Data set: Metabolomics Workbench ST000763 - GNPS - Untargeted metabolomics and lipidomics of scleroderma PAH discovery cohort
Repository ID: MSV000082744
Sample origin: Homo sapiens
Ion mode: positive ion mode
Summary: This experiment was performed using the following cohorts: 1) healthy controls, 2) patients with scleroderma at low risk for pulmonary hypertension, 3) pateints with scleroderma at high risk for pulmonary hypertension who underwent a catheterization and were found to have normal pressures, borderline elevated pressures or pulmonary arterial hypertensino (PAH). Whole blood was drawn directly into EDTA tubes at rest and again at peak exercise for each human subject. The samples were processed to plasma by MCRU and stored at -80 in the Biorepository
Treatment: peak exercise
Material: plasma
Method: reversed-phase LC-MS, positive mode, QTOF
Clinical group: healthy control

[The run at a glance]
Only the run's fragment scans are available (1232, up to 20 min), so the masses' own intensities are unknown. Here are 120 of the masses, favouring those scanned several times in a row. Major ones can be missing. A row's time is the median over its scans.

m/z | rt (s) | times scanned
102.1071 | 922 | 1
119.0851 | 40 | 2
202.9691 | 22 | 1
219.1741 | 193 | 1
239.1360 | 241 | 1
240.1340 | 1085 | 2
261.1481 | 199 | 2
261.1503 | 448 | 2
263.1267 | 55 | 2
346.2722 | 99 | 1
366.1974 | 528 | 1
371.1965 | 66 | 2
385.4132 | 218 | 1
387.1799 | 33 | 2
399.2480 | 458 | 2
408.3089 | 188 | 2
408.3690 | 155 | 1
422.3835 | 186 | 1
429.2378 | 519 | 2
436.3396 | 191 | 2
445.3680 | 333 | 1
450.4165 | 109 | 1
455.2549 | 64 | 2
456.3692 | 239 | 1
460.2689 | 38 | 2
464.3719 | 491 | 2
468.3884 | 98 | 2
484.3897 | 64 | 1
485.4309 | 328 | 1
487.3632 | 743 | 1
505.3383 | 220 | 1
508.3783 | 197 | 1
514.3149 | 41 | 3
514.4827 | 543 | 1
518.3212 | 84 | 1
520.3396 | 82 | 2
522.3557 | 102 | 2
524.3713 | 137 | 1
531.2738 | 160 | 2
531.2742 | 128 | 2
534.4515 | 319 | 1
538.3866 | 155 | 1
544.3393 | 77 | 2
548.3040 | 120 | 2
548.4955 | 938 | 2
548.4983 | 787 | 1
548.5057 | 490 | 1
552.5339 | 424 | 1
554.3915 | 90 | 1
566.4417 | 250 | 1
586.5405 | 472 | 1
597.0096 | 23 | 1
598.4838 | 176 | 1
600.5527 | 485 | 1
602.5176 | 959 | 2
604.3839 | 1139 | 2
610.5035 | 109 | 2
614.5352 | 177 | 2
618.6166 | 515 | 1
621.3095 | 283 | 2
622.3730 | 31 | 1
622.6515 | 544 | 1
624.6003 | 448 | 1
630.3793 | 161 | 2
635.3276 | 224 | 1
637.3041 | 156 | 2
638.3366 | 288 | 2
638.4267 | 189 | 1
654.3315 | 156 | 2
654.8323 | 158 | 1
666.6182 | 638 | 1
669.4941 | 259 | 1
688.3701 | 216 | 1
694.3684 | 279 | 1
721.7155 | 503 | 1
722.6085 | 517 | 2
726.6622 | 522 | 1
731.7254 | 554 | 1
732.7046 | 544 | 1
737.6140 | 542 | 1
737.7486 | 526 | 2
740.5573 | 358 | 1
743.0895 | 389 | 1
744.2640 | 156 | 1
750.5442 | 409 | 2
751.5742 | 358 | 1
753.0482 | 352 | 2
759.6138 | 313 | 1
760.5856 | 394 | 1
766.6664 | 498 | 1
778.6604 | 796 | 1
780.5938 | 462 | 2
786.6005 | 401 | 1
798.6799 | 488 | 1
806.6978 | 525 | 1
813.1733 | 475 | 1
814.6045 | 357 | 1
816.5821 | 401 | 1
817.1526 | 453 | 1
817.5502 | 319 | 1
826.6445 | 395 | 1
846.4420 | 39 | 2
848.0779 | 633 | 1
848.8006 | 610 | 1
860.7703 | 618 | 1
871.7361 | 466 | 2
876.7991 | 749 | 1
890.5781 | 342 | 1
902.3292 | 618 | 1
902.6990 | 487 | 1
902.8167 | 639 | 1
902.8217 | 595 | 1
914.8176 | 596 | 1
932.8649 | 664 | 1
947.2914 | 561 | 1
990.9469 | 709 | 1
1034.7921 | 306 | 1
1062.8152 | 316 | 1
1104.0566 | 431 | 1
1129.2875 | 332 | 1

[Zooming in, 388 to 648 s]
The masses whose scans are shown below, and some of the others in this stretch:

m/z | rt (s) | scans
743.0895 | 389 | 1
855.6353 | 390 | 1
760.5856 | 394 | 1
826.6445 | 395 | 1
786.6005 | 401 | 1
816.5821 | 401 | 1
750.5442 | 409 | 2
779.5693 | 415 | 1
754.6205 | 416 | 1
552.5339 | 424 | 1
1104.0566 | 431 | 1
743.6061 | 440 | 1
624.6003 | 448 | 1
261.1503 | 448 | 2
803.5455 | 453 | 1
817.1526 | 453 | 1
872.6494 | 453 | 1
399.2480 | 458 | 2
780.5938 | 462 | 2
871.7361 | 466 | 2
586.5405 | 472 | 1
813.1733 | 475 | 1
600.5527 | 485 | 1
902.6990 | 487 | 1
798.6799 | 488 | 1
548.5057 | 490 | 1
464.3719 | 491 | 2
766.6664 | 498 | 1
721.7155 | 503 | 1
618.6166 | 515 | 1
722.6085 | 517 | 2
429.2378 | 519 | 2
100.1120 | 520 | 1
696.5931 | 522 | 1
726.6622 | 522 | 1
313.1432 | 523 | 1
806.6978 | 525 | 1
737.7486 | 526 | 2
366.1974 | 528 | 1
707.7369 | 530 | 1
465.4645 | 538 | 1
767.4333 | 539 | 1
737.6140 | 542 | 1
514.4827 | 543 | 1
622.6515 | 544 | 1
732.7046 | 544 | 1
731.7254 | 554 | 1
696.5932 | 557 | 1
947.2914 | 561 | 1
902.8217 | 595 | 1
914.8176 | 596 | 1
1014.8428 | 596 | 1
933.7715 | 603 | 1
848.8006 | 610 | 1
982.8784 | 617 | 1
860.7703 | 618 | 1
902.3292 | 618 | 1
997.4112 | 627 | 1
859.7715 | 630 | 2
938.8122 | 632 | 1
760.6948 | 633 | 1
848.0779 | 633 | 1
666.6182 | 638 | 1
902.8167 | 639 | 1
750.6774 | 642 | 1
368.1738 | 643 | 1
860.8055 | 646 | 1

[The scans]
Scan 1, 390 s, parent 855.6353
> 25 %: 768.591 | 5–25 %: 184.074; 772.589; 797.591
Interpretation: Ion formula probably C49H89N2NaO6P+. Another ion of the same compound would help confirm this.

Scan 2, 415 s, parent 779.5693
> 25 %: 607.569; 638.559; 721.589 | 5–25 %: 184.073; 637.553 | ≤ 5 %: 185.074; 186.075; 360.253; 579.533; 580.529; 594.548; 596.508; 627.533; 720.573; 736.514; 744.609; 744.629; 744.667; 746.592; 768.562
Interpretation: The ion is C44H80N2O7P+. Another ion of the same compound would help confirm this.

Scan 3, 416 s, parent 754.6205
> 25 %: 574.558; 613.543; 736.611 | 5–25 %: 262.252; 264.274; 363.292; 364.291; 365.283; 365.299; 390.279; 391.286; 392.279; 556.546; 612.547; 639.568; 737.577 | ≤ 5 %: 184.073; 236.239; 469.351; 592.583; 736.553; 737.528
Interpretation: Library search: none. Formula: undetermined. Precursor loses H2O to 736.611, C6H12O6 to 574.558.

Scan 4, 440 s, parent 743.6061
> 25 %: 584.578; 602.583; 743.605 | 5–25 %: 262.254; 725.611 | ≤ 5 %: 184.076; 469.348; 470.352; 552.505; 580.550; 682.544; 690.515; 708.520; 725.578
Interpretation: Tentatively the lipid PE-Cer 40:2;O2 (C42H83N2O6P, [M+H]+). Confidence 0.60.
Peaks:
  262.254: C18H32N+
  584.578: C40H74NO+
  743.605: C42H84N2O6P+ (precursor)

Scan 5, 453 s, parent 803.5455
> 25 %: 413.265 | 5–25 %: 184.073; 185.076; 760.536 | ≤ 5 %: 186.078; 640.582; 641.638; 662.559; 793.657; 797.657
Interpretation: The ion is C48H76NaO8+. A better scan would help confirm this. Confidence 0.95.
Peaks:
  413.265: C24H38NaO4+

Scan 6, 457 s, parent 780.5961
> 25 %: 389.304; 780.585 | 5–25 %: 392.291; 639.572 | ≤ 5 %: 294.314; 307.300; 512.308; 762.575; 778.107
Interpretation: Likely the lipid PE O-40:5 (C45H82NO7P, [M+H]+). Confidence 0.75.
Peaks:
  307.300: C21H39O+
  389.304: C25H41O3+
  392.291: C20H43NO4P+
  639.572: C43H75O3+
  780.585: C45H83NO7P+ (precursor)

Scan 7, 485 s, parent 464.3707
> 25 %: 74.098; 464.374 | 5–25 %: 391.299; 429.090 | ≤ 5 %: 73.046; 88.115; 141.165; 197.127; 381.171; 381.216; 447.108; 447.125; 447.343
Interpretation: Ion formula probably C28H50NO4+. A better scan would help confirm this.

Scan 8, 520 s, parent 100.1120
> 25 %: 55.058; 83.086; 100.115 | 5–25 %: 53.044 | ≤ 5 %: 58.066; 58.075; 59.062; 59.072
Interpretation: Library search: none. Formula: undetermined. Precursor loses NH3 to 83.086. Low-mass fragments fit 83.086 C6H11+.

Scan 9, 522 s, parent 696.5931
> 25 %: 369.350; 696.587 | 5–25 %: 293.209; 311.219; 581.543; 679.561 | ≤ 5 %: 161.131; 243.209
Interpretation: Ion formula probably C45H78NO4+. Another ion of the same compound would help confirm this. Confidence 0.69.
Peaks:
  369.350: C27H45+
  696.587: C45H78NO4+ (precursor)

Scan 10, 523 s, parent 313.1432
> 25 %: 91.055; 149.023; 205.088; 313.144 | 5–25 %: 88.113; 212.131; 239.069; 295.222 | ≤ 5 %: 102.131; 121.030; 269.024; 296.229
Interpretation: [M+H]+ of C19H20O4; probably Benzyl butyl phthalate, CCCCOC(=O)c1ccccc1C(=O)OCc1ccccc1 or a near isomer. Confidence 0.80. Class: Benzene and substituted derivatives. A better scan would help confirm this.
Peaks:
  91.055: C7H7+
  149.023: C8H5O3+
  313.144: C19H21O4+ (precursor)

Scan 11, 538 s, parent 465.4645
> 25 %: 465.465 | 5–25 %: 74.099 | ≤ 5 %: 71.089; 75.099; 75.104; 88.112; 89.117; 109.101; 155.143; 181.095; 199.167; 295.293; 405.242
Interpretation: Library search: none. Formula: undetermined. Low-mass fragments fit 109.101 C8H13+, 88.112 C5H14N+.

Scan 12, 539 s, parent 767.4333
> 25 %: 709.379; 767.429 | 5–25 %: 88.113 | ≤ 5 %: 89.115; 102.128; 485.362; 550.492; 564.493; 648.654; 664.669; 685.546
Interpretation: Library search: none. Formula: undetermined. Low-mass fragments fit 102.128 C6H16N+, 88.113 C5H14N+.

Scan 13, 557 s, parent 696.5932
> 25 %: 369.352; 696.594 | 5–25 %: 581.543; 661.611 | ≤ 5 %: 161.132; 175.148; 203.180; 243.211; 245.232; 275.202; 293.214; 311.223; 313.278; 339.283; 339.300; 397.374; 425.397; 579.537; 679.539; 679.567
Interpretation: Likely formula C45H74O4 ([M+NH4]+, ion C45H78NO4+). Confidence 0.80. Class: Steroids and steroid derivatives.
Peaks:
  311.223: C18H31O4+
  369.352: C27H45+
  679.567: C45H75O4+
  696.594: C45H78NO4+ (precursor)

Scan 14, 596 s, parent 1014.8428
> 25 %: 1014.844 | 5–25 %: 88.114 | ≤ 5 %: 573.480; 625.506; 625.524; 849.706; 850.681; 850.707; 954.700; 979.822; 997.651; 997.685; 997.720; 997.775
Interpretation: Ion formula probably C66H112NO6+. A better scan would help confirm this.

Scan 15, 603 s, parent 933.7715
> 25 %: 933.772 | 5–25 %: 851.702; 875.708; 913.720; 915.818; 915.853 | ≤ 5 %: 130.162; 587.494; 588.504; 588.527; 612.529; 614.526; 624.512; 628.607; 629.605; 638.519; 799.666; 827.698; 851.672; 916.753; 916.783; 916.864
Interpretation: Ion formula probably C60H102NO6+. What was isolated is the M+1 isotope of that ion.

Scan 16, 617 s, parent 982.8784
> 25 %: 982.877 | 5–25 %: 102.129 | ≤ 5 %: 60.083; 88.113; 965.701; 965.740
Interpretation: Ion formula probably C63H116NO6+. A better scan would help confirm this. Confidence 0.80.

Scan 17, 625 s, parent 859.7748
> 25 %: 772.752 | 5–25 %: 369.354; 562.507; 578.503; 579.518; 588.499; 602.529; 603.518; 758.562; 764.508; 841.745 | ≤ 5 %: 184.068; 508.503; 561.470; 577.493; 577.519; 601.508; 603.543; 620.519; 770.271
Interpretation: Ion formula probably C55H103O6+.

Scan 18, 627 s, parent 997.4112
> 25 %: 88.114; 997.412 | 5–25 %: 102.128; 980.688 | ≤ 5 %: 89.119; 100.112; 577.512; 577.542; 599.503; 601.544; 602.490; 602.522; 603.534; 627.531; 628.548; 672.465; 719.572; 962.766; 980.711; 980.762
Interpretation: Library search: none. Formula: undetermined. Low-mass fragments fit 102.128 C6H16N+, 100.112 C6H14N+.

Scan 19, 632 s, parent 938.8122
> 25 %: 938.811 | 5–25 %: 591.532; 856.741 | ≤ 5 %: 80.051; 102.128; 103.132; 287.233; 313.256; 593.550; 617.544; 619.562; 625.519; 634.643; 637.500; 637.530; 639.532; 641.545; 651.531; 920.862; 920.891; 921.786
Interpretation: Ion formula probably C60H106NO6+. What was isolated is the M+2 isotope of that ion. Confidence 0.78.

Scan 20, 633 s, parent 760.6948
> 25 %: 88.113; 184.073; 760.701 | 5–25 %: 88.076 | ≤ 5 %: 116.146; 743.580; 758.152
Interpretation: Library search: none. Formula: undetermined. Low-mass fragments fit 88.113 C5H14N+, 88.076 C4H10NO+.

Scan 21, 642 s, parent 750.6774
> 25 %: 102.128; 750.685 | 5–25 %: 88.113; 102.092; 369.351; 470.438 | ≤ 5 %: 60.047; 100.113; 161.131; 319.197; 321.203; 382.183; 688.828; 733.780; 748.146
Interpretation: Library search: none. Candidate ion formulas, none certain: C50H88NO3+, score 0.81. Under C50H88NO3+: assigned product ions: 470.438 C32H56NO+, 369.351 C27H45+.

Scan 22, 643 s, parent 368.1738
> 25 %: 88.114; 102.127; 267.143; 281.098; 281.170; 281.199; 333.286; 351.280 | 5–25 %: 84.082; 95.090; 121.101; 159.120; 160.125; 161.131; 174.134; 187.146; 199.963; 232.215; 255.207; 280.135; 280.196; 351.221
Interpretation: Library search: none. Formula: undetermined. Low-mass fragments fit 174.134 C6H16N5O+, 121.101 C9H13+, 102.127 C6H16N+.

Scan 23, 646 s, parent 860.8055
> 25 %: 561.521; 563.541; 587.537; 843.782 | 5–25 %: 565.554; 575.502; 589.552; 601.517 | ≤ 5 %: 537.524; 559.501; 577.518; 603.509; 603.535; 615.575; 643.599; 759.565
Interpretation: The ion is C55H106NO5+. A better scan would help confirm this.

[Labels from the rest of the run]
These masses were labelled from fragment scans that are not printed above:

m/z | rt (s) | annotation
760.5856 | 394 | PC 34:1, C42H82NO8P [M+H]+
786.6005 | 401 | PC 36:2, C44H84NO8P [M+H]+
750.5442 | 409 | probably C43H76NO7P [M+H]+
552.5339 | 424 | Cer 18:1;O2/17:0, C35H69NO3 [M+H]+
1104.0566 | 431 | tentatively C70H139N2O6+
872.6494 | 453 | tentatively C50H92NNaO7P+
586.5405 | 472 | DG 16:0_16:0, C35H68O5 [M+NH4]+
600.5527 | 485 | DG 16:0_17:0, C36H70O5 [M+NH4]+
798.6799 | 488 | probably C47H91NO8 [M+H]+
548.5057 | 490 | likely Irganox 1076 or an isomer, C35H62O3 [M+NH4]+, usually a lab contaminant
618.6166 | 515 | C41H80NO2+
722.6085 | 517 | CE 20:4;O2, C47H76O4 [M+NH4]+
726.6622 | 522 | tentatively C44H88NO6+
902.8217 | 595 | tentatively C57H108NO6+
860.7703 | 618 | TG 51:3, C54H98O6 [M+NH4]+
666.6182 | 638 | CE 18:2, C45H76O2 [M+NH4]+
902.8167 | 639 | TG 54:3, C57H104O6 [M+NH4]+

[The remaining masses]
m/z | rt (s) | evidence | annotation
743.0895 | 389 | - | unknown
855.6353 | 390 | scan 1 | tentatively C49H89N2NaO6P+
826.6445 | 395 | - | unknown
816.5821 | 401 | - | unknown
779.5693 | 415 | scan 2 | probably C44H80N2O7P+
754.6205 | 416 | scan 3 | unknown
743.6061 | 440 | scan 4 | tentatively PE-Cer 40:2;O2, C42H83N2O6P [M+H]+
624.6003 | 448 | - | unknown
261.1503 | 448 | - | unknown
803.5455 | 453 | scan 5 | probably C48H76NaO8+
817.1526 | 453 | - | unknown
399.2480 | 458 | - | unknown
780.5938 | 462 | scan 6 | likely PE O-40:5, C45H82NO7P [M+H]+
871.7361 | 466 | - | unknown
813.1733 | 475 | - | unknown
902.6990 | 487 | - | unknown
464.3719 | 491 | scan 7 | tentatively C28H50NO4+
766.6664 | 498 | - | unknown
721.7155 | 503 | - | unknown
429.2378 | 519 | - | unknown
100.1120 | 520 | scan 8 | unknown
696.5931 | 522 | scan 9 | tentatively C45H78NO4+
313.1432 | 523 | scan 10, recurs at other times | likely Benzyl butyl phthalate or an isomer, C19H20O4 [M+H]+, usually a lab contaminant (perhaps background, or a peak's tail)
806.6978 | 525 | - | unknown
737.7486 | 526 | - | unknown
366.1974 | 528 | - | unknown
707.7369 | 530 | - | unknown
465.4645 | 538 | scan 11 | unknown
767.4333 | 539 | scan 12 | unknown
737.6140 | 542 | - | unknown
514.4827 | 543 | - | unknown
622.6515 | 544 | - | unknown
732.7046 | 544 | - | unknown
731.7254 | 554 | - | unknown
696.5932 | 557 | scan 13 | probably C45H74O4 [M+NH4]+
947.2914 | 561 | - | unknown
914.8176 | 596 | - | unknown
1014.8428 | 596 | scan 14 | tentatively C66H112NO6+
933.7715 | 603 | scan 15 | perhaps an isotope peak of C60H102NO6+
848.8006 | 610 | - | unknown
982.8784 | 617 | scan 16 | tentatively C63H116NO6+
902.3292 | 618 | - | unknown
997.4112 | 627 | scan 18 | unknown
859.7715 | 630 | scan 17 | tentatively C55H103O6+
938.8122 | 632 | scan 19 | perhaps an isotope peak of C60H106NO6+
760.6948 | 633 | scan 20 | unknown
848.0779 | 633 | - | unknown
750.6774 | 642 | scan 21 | unknown
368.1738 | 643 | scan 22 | unknown
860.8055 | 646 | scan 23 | probably C55H106NO5+